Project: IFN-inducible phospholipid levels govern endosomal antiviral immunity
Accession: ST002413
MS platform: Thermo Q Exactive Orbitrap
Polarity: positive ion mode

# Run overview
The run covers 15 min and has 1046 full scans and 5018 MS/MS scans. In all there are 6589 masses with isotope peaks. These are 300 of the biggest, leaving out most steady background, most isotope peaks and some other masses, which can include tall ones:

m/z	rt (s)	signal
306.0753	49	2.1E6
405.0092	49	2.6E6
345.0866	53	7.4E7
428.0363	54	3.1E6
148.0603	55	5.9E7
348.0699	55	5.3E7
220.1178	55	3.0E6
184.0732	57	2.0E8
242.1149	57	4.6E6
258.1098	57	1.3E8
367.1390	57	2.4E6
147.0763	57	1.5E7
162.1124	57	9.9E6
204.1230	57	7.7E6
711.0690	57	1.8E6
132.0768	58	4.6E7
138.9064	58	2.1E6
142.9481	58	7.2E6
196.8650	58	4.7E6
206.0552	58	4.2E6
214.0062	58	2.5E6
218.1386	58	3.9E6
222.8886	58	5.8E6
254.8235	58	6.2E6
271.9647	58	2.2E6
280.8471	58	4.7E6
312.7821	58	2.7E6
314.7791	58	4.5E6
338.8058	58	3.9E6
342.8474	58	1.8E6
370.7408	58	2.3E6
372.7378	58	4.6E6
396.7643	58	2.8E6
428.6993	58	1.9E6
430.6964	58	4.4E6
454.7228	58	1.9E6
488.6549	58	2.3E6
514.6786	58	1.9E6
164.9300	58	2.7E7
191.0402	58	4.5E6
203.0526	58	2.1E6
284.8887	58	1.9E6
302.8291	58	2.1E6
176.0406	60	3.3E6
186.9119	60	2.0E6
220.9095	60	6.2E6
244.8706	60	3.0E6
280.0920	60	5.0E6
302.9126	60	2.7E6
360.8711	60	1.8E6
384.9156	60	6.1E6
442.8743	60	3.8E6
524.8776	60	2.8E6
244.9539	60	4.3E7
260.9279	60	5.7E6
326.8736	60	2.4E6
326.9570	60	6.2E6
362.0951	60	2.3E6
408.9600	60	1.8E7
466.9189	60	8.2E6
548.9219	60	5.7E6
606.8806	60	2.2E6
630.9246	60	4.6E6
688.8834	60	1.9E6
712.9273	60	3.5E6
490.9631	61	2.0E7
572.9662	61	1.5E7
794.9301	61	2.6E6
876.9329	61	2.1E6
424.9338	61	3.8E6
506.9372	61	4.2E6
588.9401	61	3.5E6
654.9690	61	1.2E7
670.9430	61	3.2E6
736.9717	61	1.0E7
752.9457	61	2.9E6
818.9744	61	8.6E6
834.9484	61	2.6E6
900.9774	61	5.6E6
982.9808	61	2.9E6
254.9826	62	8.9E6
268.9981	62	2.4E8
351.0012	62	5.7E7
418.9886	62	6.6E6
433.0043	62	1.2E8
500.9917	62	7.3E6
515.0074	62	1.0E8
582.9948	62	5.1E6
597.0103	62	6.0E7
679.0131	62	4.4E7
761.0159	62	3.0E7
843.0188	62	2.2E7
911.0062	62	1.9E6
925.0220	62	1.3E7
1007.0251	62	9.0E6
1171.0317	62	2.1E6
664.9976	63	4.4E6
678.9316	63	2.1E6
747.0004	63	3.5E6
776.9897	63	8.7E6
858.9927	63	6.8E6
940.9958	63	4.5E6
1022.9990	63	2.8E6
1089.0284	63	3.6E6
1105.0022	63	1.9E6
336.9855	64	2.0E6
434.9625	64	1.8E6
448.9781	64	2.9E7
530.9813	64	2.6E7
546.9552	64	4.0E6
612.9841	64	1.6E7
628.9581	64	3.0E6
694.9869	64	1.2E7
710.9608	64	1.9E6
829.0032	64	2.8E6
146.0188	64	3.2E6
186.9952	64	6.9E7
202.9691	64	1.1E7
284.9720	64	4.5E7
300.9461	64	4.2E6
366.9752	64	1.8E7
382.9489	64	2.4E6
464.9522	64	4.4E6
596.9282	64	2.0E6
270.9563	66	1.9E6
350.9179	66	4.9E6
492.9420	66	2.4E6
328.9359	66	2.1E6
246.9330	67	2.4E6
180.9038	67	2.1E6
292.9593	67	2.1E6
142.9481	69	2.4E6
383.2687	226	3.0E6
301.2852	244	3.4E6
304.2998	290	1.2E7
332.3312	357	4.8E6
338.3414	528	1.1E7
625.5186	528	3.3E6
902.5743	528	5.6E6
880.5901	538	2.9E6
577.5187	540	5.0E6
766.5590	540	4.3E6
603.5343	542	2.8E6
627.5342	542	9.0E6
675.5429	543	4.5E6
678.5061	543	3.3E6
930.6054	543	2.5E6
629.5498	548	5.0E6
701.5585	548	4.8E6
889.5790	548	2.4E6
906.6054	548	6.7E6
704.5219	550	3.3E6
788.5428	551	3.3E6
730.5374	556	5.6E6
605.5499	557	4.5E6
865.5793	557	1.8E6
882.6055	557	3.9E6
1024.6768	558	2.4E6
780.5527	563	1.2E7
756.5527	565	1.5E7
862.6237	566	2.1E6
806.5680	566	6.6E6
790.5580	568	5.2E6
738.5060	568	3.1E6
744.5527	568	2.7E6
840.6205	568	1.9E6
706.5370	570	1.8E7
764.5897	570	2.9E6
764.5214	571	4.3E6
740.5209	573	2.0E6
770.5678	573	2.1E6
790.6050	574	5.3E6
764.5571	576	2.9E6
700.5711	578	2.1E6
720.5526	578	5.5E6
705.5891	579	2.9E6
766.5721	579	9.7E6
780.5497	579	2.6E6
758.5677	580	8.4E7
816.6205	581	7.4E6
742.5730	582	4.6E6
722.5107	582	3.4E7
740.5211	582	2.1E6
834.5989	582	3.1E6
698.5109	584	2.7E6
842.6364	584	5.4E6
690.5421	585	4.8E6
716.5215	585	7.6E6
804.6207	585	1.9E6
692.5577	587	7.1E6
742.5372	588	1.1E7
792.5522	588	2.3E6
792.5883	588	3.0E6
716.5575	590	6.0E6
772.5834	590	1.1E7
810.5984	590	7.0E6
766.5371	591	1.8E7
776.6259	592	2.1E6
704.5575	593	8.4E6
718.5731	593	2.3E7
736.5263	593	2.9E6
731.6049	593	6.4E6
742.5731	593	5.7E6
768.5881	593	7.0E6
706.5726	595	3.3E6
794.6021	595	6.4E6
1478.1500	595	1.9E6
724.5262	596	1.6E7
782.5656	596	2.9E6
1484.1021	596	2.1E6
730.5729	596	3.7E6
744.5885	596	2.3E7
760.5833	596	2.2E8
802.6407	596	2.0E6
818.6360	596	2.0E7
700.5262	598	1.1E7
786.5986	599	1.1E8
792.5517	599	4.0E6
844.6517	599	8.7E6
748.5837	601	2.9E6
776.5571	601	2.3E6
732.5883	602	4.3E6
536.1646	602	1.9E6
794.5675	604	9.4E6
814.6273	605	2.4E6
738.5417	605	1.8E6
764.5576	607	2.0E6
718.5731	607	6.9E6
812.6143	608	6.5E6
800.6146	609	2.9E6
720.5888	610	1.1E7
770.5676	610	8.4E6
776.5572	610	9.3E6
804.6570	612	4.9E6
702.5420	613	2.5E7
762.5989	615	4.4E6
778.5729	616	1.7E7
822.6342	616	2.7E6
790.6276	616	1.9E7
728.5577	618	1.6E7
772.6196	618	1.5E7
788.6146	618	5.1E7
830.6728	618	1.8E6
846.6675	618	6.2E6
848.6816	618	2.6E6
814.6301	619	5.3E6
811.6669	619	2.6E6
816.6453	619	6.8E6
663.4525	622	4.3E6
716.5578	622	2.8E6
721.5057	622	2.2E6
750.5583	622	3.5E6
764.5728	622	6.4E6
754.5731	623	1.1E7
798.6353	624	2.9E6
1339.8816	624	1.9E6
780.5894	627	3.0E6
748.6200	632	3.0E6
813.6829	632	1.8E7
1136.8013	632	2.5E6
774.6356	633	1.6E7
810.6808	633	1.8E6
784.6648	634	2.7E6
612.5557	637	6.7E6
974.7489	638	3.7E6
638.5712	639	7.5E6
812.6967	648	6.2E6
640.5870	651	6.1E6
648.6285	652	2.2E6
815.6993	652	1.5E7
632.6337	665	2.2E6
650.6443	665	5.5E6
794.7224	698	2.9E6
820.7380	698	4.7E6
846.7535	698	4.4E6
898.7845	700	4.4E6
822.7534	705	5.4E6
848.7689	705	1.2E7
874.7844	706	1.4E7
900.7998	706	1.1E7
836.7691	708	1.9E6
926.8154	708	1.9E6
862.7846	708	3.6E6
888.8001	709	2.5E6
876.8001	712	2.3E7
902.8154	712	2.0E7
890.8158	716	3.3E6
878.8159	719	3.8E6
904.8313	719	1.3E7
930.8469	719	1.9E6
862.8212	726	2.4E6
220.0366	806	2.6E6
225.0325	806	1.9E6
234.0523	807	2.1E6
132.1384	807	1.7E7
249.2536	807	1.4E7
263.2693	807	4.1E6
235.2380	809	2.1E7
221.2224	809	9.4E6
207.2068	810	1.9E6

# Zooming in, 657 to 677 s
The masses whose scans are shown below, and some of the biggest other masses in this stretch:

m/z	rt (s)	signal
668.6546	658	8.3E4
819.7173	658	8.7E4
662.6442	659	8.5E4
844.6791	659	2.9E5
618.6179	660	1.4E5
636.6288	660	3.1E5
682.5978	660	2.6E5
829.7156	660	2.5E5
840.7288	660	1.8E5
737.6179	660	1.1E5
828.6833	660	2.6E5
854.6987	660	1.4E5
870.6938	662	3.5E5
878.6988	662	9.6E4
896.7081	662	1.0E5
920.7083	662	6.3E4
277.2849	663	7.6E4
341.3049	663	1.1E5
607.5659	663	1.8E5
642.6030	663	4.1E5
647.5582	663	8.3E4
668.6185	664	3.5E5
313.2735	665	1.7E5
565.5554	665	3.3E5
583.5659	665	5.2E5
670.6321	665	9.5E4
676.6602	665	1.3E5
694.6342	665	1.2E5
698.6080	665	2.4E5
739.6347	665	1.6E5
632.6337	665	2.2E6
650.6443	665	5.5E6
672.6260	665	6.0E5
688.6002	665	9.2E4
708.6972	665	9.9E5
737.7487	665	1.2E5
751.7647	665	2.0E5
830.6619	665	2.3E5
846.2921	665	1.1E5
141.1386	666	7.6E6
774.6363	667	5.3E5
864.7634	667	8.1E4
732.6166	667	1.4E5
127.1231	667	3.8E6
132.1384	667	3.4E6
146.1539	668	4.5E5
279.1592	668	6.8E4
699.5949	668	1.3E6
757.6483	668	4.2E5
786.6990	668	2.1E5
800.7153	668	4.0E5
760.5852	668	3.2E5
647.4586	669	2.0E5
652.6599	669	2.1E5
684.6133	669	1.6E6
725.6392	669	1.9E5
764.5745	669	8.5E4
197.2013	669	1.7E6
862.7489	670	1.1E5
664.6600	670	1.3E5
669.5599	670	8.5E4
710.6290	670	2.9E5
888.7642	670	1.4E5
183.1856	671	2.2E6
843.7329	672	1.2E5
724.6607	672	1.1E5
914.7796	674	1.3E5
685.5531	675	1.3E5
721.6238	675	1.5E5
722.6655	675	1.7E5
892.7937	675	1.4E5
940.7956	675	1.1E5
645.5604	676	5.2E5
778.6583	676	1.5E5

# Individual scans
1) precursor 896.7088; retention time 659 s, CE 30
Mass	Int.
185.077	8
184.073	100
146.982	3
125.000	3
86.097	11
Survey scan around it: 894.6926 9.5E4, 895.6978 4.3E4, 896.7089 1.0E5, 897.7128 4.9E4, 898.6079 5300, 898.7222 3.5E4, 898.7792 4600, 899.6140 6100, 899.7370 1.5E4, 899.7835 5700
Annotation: Probably PC 44:3, C52H98NO8P, as [M+H]+.
Assigned peaks: 86.097 = C5H12N+ | 184.073 = C5H15NO4P+

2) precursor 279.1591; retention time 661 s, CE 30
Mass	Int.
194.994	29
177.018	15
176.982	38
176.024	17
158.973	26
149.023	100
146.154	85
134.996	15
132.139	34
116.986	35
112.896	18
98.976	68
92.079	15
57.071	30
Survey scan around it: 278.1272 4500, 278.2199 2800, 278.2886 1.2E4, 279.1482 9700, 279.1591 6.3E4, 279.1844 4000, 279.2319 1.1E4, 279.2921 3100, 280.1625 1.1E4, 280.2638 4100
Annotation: Tentatively Dibutyl phthalate, CCCCOC(=O)c1ccccc1C(=O)OCCCC or a related isomer (C16H22O4, [M+H]+). Some main peaks are unassigned, so the spectrum may be mixed.

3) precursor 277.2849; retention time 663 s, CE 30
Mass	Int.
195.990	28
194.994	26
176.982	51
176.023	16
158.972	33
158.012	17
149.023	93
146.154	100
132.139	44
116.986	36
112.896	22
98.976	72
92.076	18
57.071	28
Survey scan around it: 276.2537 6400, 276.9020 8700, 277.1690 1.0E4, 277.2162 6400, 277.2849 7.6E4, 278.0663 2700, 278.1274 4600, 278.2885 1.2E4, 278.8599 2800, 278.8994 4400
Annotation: Fragments with one fitting formula: 146.154 C8H20NO+, 132.139 C7H18NO+, 57.071 C4H9+.

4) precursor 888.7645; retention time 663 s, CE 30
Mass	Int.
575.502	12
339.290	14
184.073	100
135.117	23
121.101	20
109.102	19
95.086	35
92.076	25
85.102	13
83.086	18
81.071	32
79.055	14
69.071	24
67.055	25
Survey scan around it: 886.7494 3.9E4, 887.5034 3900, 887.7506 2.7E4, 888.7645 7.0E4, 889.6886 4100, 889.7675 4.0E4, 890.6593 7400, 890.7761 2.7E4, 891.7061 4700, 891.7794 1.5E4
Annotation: Fragments with one fitting formula: 135.117 C10H15+, 121.101 C9H13+, 109.102 C8H13+, 95.086 C7H11+, 85.102 C6H13+, 83.086 C6H11+, 81.071 C6H9+, 79.055 C6H7+, 69.071 C5H9+, 67.055 C5H7+.

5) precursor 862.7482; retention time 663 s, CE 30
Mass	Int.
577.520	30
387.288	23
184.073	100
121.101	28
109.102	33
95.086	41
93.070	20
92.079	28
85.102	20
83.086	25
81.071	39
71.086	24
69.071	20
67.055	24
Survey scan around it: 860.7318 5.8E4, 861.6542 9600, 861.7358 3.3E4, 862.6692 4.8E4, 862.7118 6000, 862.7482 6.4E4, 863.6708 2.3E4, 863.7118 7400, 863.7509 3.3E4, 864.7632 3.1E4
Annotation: Fragments with one fitting formula: 121.101 C9H13+, 109.102 C8H13+, 95.086 C7H11+, 93.070 C7H9+, 85.102 C6H13+, 83.086 C6H11+, 81.071 C6H9+, 71.086 C5H11+, 69.071 C5H9+, 67.055 C5H7+.

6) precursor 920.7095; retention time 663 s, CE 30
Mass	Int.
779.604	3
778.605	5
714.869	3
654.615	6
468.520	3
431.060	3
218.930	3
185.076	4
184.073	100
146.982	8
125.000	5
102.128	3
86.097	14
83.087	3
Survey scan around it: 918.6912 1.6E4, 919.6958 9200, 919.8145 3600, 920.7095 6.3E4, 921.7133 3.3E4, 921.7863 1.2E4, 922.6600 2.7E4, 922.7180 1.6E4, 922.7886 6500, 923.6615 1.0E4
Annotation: Probably PC 46:5, C54H98NO8P, as [M+H]+.
Assigned peaks: 86.097 = C5H12N+ | 125.000 = C2H6O4P+ | 184.073 = C5H15NO4P+

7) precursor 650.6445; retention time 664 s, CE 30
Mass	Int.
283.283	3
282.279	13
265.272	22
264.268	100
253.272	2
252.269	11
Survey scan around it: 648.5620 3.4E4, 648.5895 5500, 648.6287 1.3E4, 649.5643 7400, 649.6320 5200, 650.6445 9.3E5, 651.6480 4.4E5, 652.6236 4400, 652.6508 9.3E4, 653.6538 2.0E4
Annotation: The fragments point to ceramide: Cer 18:1;O2/24:0, C42H83NO3, [M+H]+. Double-bond positions are not determined.
Assigned peaks: 252.269 = C17H34N+ | 264.268 = C18H34N+ | 282.279 = C18H36NO+

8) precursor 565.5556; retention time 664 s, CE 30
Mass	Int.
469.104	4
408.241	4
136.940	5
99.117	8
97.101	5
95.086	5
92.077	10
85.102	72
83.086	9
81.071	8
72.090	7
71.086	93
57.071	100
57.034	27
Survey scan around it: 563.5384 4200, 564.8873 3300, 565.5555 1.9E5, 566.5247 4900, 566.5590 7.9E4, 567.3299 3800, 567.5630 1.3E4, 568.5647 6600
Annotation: Tentative composition C37H73O3+.
Assigned peaks: 57.034 = C3H5O+ | 57.071 = C4H9+ | 71.086 = C5H11+ | 81.071 = C6H9+ | 83.086 = C6H11+ | 85.102 = C6H13+ | 95.086 = C7H11+ | 97.101 = C7H13+ | 99.117 = C7H15+

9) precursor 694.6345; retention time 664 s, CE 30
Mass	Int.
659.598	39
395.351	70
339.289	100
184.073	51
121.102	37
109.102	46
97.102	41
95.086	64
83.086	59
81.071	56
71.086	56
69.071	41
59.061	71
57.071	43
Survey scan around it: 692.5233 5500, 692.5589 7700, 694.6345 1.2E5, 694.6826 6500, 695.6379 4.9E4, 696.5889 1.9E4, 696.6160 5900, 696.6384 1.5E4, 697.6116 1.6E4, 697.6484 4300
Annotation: Precursor ion composition C43H84NO5+; no structure assigned.
Assigned peaks: 57.071 = C4H9+ | 69.071 = C5H9+ | 71.086 = C5H11+ | 81.071 = C6H9+ | 83.086 = C6H11+ | 95.086 = C7H11+ | 97.102 = C7H13+ | 109.102 = C8H13+ | 121.102 = C9H13+ | 339.289 = C21H39O3+ | 659.598 = C43H79O4+ loss of H2O + NH3

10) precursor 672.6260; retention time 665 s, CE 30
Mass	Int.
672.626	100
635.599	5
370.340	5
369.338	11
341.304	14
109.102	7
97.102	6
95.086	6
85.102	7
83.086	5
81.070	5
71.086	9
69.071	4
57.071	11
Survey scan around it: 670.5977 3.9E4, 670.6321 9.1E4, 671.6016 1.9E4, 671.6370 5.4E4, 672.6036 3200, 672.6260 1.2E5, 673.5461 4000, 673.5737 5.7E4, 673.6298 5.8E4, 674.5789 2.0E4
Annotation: Comes out with scan 7, and together they fit one molecule, C42H83NO3, as [M+H]+ there and [M+Na]+ here. The ion is then C42H83NNaO3+.
Assigned peaks: 57.071 = C4H9+ | 69.071 = C5H9+ | 71.086 = C5H11+ | 81.070 = C6H9+ | 83.086 = C6H11+ | 85.102 = C6H13+ | 95.086 = C7H11+ | 97.102 = C7H13+ | 109.102 = C8H13+ | 369.338 = C23H45O3+ | 672.626 = precursor

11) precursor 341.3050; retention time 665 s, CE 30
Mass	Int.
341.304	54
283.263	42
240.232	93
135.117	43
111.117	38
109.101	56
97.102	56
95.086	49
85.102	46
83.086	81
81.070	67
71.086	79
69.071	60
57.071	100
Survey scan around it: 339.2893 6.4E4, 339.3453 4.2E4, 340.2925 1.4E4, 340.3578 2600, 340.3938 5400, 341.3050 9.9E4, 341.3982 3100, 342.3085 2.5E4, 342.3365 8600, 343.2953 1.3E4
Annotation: Ion formula C21H41O3+; adduct and structure open. May be an in-source fragment.
Assigned peaks: 57.071 = C4H9+ | 69.071 = C5H9+ | 71.086 = C5H11+ | 81.070 = C6H9+ | 83.086 = C6H11+ | 85.102 = C6H13+ | 95.086 = C7H11+ | 97.102 = C7H13+ | 109.101 = C8H13+ | 111.117 = C8H15+ | 135.117 = C10H15+ | 341.304 = precursor

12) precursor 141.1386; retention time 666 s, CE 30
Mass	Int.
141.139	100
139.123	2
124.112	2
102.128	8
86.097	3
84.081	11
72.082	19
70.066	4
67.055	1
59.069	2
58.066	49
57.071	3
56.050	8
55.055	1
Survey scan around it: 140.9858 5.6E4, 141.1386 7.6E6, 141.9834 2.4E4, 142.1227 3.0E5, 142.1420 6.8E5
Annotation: Likely formula C8H16N2 ([M+H]+, ion C8H17N2+).
Assigned peaks: 56.050 = C3H6N+ loss of C5H11N | 57.071 = C4H9+ loss of C4H8N2 | 58.066 = C3H8N+ loss of C5H9N | 70.066 = C4H8N+ loss of C4H9N | 72.082 = C4H10N+ loss of C4H7N | 84.081 = C5H10N+ loss of C3H7N | 86.097 = C5H12N+ loss of C3H5N | 102.128 = C6H16N+ loss of C2HN | 141.139 = precursor

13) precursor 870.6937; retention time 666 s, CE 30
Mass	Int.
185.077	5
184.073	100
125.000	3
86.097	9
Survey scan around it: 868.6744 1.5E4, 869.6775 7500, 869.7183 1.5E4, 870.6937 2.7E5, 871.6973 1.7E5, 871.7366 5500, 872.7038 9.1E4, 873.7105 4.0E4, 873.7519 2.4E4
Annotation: PC 42:2, C50H96NO8P, [M+H]+; phosphatidylcholine by its class-specific fragments.
Assigned peaks: 86.097 = C5H12N+ | 184.073 = C5H15NO4P+

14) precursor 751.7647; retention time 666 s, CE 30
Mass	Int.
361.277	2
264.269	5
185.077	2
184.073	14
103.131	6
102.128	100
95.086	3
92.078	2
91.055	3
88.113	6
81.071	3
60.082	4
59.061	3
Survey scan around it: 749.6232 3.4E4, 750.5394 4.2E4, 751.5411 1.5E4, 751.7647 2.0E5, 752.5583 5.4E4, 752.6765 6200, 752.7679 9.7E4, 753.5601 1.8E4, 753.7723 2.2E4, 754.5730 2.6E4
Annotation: Formula candidates: C48H99N2O3+, score 0.40. Fragments with one fitting formula: 102.128 C6H16N+, 88.113 C5H14N+.

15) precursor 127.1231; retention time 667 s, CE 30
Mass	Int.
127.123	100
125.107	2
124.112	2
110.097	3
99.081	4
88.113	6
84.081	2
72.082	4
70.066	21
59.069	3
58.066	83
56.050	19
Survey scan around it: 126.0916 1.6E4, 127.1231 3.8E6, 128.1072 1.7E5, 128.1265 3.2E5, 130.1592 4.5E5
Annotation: Ion formula C7H15N2+; adduct and structure open.
Assigned peaks: 56.050 = C3H6N+ loss of C4H9N | 58.066 = C3H8N+ loss of C4H7N | 70.066 = C4H8N+ loss of C3H7N | 72.082 = C4H10N+ loss of C3H5N | 88.113 = C5H14N+ loss of C2HN | 110.097 = C7H12N+ loss of NH3 | 127.123 = precursor

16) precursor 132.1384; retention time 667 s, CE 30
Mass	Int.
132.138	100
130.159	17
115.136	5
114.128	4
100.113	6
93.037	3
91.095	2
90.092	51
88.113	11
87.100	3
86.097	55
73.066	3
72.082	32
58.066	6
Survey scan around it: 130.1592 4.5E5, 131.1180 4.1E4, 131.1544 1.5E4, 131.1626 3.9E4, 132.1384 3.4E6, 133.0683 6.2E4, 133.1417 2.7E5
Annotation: Ion formula C7H18NO+; adduct and structure open.
Assigned peaks: 58.066 = C3H8N+ loss of C4H10O | 72.082 = C4H10N+ loss of C3H8O | 73.066 = C4H9O+ loss of C3H9N | 86.097 = C5H12N+ loss of C2H6O | 88.113 = C5H14N+ loss of C2H4O | 90.092 = C4H12NO+ loss of C3H6 | 100.113 = C6H14N+ loss of CH4O | 114.128 = C7H16N+ loss of H2O | 132.138 = precursor

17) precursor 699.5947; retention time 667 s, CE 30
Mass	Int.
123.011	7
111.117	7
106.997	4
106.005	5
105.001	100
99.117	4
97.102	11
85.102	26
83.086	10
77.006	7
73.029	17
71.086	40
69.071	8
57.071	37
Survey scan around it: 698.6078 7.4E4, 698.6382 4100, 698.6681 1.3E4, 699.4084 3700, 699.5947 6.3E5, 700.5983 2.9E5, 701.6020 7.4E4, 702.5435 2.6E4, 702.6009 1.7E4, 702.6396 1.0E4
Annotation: Tentative composition C42H83O5S+.
Assigned peaks: 57.071 = C4H9+ | 69.071 = C5H9+ | 71.086 = C5H11+ | 73.029 = C3H5O2+ | 77.006 = C2H5OS+ | 83.086 = C6H11+ | 85.102 = C6H13+ | 97.102 = C7H13+ | 99.117 = C7H15+ | 105.001 = C3H5O2S+ | 111.117 = C8H15+ | 123.011 = C3H7O3S+

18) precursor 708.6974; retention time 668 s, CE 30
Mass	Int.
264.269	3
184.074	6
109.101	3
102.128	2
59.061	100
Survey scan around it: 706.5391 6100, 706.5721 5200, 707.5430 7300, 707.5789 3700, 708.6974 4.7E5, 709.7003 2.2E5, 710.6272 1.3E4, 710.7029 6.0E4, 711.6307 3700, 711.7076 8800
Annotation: Formula candidates: C44H90N3O3+, score 0.15. Fragments with one fitting formula: 59.061 C2H7N2+.

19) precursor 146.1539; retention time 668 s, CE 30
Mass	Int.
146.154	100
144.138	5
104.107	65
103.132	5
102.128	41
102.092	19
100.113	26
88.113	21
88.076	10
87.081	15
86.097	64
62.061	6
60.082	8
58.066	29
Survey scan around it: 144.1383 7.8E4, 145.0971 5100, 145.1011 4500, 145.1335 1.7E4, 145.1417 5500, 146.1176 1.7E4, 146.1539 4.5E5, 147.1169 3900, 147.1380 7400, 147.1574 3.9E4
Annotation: Ion formula C8H20NO+; adduct and structure open. Likely class: Organonitrogen compounds.
Assigned peaks: 58.066 = C3H8N+ loss of C5H12O | 60.082 = C3H10N+ loss of C5H10O | 62.061 = C2H8NO+ loss of C6H12 | 86.097 = C5H12N+ loss of C3H8O | 87.081 = C5H11O+ loss of C3H9N | 88.076 = C4H10NO+ loss of C4H10 | 88.113 = C5H14N+ loss of C3H6O | 100.113 = C6H14N+ loss of C2H6O | 102.092 = C5H12NO+ loss of C3H8 | 102.128 = C6H16N+ loss of C2H4O | 104.107 = C5H14NO+ loss of C3H6 | 146.154 = precursor

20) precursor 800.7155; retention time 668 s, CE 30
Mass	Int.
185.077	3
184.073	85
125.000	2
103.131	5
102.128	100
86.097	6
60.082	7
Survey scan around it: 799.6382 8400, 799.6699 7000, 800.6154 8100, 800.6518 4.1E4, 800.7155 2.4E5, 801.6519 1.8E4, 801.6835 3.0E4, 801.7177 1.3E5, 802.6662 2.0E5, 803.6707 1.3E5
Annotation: Fragments with one fitting formula: 102.128 C6H16N+, 86.097 C5H12N+, 60.082 C3H10N+.

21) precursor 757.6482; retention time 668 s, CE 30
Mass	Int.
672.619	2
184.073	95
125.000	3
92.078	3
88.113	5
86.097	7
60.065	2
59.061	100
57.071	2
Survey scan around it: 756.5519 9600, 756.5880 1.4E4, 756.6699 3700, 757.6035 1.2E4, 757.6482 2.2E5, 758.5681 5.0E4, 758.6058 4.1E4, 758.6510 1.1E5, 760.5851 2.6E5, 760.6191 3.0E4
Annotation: Fragments with one fitting formula: 86.097 C5H12N+, 59.061 C2H7N2+.

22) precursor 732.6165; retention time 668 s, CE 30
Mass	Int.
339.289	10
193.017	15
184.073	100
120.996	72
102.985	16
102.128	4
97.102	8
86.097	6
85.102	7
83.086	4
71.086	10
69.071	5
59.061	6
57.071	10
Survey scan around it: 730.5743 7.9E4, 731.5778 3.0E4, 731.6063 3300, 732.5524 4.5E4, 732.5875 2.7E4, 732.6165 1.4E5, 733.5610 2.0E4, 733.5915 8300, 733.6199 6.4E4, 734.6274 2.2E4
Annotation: Fragments with one fitting formula: 97.102 C7H13+, 86.097 C5H12N+, 85.102 C6H13+, 71.086 C5H11+, 59.061 C2H7N2+.

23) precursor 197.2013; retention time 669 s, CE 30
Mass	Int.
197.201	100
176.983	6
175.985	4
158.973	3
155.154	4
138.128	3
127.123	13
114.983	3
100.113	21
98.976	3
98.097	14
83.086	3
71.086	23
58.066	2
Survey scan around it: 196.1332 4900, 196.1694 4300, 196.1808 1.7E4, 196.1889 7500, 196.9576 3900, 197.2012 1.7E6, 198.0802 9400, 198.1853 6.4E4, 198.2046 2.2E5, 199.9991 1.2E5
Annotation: Likely formula C12H24N2 ([M+H]+, ion C12H25N2+).
Assigned peaks: 58.066 = C3H8N+ | 71.086 = C5H11+ | 83.086 = C6H11+ | 98.097 = C6H12N+ loss of C6H13N | 100.113 = C6H14N+ loss of C6H11N | 127.123 = C7H15N2+ loss of C5H10 | 138.128 = C9H16N+ loss of C3H9N | 155.154 = C9H19N2+ loss of C3H6 | 197.201 = precursor

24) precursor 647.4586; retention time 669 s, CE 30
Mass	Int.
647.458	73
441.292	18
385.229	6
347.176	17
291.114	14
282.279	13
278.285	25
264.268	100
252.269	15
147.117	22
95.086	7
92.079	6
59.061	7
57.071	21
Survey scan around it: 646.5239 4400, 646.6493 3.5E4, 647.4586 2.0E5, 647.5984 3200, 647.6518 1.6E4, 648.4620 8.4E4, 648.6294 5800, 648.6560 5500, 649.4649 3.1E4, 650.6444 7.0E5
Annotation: Tentative composition C42H64O3P+. This spectrum alone may not be enough to confirm it.

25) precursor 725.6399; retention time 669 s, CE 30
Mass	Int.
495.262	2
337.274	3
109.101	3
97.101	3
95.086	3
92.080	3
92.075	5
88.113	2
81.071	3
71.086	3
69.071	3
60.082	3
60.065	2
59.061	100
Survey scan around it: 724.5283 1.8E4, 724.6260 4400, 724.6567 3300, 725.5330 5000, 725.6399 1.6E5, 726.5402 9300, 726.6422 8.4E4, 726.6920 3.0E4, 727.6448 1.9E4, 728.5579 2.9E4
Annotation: Formula candidates: C43H85N2O6+, score 0.49. Fragments with one fitting formula: 59.061 C2H7N2+.

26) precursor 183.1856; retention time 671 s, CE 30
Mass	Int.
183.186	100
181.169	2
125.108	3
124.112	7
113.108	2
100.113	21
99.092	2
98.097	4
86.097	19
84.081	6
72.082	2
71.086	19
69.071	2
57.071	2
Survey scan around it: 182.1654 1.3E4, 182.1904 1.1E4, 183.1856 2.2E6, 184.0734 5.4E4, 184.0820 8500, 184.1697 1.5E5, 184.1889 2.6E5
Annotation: Ion formula C11H23N2+; adduct and structure open.
Assigned peaks: 57.071 = C4H9+ | 69.071 = C5H9+ | 71.086 = C5H11+ | 72.082 = C4H10N+ | 84.081 = C5H10N+ loss of C6H13N | 86.097 = C5H12N+ loss of C6H11N | 98.097 = C6H12N+ loss of C5H11N | 99.092 = C5H11N2+ loss of C6H12 | 100.113 = C6H14N+ loss of C5H9N | 113.108 = C6H13N2+ loss of C5H10 | 124.112 = C8H14N+ loss of C3H9N | 125.108 = C7H13N2+ loss of C4H10 | 183.186 = precursor

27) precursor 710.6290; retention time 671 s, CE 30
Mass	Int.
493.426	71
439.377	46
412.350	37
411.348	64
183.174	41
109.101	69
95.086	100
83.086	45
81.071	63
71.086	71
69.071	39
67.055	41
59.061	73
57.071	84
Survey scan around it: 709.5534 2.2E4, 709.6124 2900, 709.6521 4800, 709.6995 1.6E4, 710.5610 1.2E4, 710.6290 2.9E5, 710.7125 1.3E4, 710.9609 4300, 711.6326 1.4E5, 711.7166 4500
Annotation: triacylglycerol; TG 40:1; C43H80O6; [M+NH4]+.
Assigned peaks: 57.071 = C4H9+ | 67.055 = C5H7+ | 69.071 = C5H9+ | 71.086 = C5H11+ | 81.071 = C6H9+ | 83.086 = C6H11+ | 95.086 = C7H11+ | 109.101 = C8H13+ | 183.174 = C12H23O+ | 411.348 = C25H47O4+ | 493.426 = C31H57O4+

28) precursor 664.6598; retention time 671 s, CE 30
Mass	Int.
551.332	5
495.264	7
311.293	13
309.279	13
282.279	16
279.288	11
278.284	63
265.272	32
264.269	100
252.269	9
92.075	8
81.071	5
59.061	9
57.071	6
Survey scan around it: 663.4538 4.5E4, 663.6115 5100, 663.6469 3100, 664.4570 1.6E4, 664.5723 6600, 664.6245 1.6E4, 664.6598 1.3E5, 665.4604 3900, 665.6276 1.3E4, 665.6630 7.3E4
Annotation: [M+H]+ of Cer 43:1;O2, C43H85NO3 (rule-based lipid annotation).
Assigned peaks: 57.071 = C4H9+ | 81.071 = C6H9+ | 252.269 = C17H34N+ | 264.269 = C18H34N+ | 278.284 = C19H36N+

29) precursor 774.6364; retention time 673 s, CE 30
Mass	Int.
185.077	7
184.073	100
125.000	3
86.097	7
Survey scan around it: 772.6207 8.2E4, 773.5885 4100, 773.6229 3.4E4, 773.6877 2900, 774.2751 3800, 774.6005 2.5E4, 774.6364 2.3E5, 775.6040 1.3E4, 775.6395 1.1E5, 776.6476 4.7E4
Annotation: Lipid: PC O-36:1 (C44H88NO7P, [M+H]+). Sum composition; the individual chains are not resolved.
Assigned peaks: 86.097 = C5H12N+ | 184.073 = C5H15NO4P+

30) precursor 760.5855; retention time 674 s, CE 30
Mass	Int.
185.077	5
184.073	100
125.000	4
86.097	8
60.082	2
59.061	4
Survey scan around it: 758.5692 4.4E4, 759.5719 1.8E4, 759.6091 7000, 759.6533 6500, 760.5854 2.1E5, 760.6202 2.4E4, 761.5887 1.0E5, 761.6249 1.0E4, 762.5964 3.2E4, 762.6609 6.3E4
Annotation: Lipid: PC 34:1 (C42H82NO8P, [M+H]+). Sum composition; the individual chains are not resolved.
Assigned peaks: 86.097 = C5H12N+ | 184.073 = C5H15NO4P+

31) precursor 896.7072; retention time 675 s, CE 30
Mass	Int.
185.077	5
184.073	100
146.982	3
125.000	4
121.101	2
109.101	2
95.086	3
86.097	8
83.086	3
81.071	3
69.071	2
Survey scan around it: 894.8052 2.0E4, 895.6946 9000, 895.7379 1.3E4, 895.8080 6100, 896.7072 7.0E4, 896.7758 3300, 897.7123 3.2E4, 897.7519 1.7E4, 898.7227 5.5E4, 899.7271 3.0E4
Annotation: Probably PC 44:3, C52H98NO8P, as [M+H]+.
Assigned peaks: 86.097 = C5H12N+ | 184.073 = C5H15NO4P+

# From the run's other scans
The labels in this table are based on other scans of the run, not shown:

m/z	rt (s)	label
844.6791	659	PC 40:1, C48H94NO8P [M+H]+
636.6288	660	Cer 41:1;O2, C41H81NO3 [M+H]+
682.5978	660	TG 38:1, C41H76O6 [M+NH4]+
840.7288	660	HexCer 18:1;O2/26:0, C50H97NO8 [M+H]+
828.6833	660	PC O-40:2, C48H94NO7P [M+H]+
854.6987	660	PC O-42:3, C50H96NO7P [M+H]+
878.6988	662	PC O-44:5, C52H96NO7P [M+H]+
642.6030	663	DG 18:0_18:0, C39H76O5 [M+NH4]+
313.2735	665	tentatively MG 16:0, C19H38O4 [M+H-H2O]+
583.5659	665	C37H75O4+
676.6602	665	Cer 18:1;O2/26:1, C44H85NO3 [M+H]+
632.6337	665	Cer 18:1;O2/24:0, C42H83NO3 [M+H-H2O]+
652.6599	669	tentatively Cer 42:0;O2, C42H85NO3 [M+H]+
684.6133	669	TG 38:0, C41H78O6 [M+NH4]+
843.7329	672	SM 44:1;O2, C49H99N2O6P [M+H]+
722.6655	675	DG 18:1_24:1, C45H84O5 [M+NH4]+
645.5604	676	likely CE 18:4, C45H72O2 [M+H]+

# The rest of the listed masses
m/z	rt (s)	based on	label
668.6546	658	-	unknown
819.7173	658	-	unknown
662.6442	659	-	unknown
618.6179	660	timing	probably [M+H-H2O]+ of the molecule that gives 636.6288 (Cer 41:1;O2)
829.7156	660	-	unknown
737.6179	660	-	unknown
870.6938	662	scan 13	PC 42:2, C50H96NO8P [M+H]+
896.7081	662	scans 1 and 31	likely PC 44:3, C52H98NO8P [M+H]+
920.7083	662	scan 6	likely PC 46:5, C54H98NO8P [M+H]+
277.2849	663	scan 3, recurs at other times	unknown (perhaps background, or a peak's tail)
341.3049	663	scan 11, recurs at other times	C21H41O3+ (perhaps background, or a peak's tail)
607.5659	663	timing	probably [M+H-H2O]+ of the molecule that gives 642.6030 (DG 18:0_18:0)
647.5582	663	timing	probably [M+Na]+ of the molecule that gives 642.6030 (DG 18:0_18:0)
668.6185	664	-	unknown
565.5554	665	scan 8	tentatively C37H73O3+
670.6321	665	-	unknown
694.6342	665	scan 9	C43H84NO5+
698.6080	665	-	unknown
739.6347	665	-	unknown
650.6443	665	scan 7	Cer 18:1;O2/24:0, C42H83NO3 [M+H]+
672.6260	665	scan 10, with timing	probably [M+Na]+ of the molecule that gives 650.6443 (Cer 18:1;O2/24:0)
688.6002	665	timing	probably [M+K]+ of the molecule that gives 650.6443 (Cer 18:1;O2/24:0)
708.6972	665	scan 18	unknown
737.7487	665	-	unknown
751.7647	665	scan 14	unknown
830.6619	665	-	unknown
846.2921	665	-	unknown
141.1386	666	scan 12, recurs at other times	probably C8H16N2 [M+H]+ (perhaps background, or a peak's tail)
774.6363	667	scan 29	PC O-36:1, C44H88NO7P [M+H]+
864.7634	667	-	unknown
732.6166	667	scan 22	unknown
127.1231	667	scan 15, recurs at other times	C7H15N2+ (perhaps background, or a peak's tail)
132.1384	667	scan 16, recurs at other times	C7H18NO+ (perhaps background, or a peak's tail)
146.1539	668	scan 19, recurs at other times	C8H20NO+ (perhaps background, or a peak's tail)
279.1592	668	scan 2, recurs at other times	tentatively Dibutyl phthalate or an isomer, C16H22O4 [M+H]+ (the spectrum may be mixed), usually a lab contaminant (perhaps background, or a peak's tail)
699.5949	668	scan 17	tentatively C42H83O5S+
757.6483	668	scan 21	unknown
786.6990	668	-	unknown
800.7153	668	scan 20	unknown
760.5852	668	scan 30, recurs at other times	PC 34:1, C42H82NO8P [M+H]+ (perhaps background, or a peak's tail)
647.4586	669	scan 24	tentatively C42H64O3P+
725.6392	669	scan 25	unknown
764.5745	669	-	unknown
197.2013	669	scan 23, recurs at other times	probably C12H24N2 [M+H]+ (perhaps background, or a peak's tail)
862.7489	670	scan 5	unknown
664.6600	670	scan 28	Cer 43:1;O2, C43H85NO3 [M+H]+
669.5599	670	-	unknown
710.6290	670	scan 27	TG 40:1, C43H80O6 [M+NH4]+
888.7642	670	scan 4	unknown
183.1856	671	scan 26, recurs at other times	C11H23N2+ (perhaps background, or a peak's tail)
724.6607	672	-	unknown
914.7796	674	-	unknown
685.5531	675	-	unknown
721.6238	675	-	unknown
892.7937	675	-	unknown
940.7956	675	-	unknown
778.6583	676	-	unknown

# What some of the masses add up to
- At 660 s, 2 masses probably come from one molecule, Cer 41:1;O2 (C41H81NO3): 636.6288 [M+H]+ and 618.6179 [M+H-H2O]+.
- At 663 s, 3 masses probably come from one molecule, DG 18:0_18:0 (C39H76O5): 642.6030 [M+NH4]+, 647.5582 [M+Na]+ and 607.5659 [M+H-H2O]+.
- At 665 s, 3 masses probably come from one molecule, Cer 18:1;O2/24:0 (C42H83NO3): 650.6443 [M+H]+, 672.6260 [M+Na]+ and 688.6002 [M+K]+.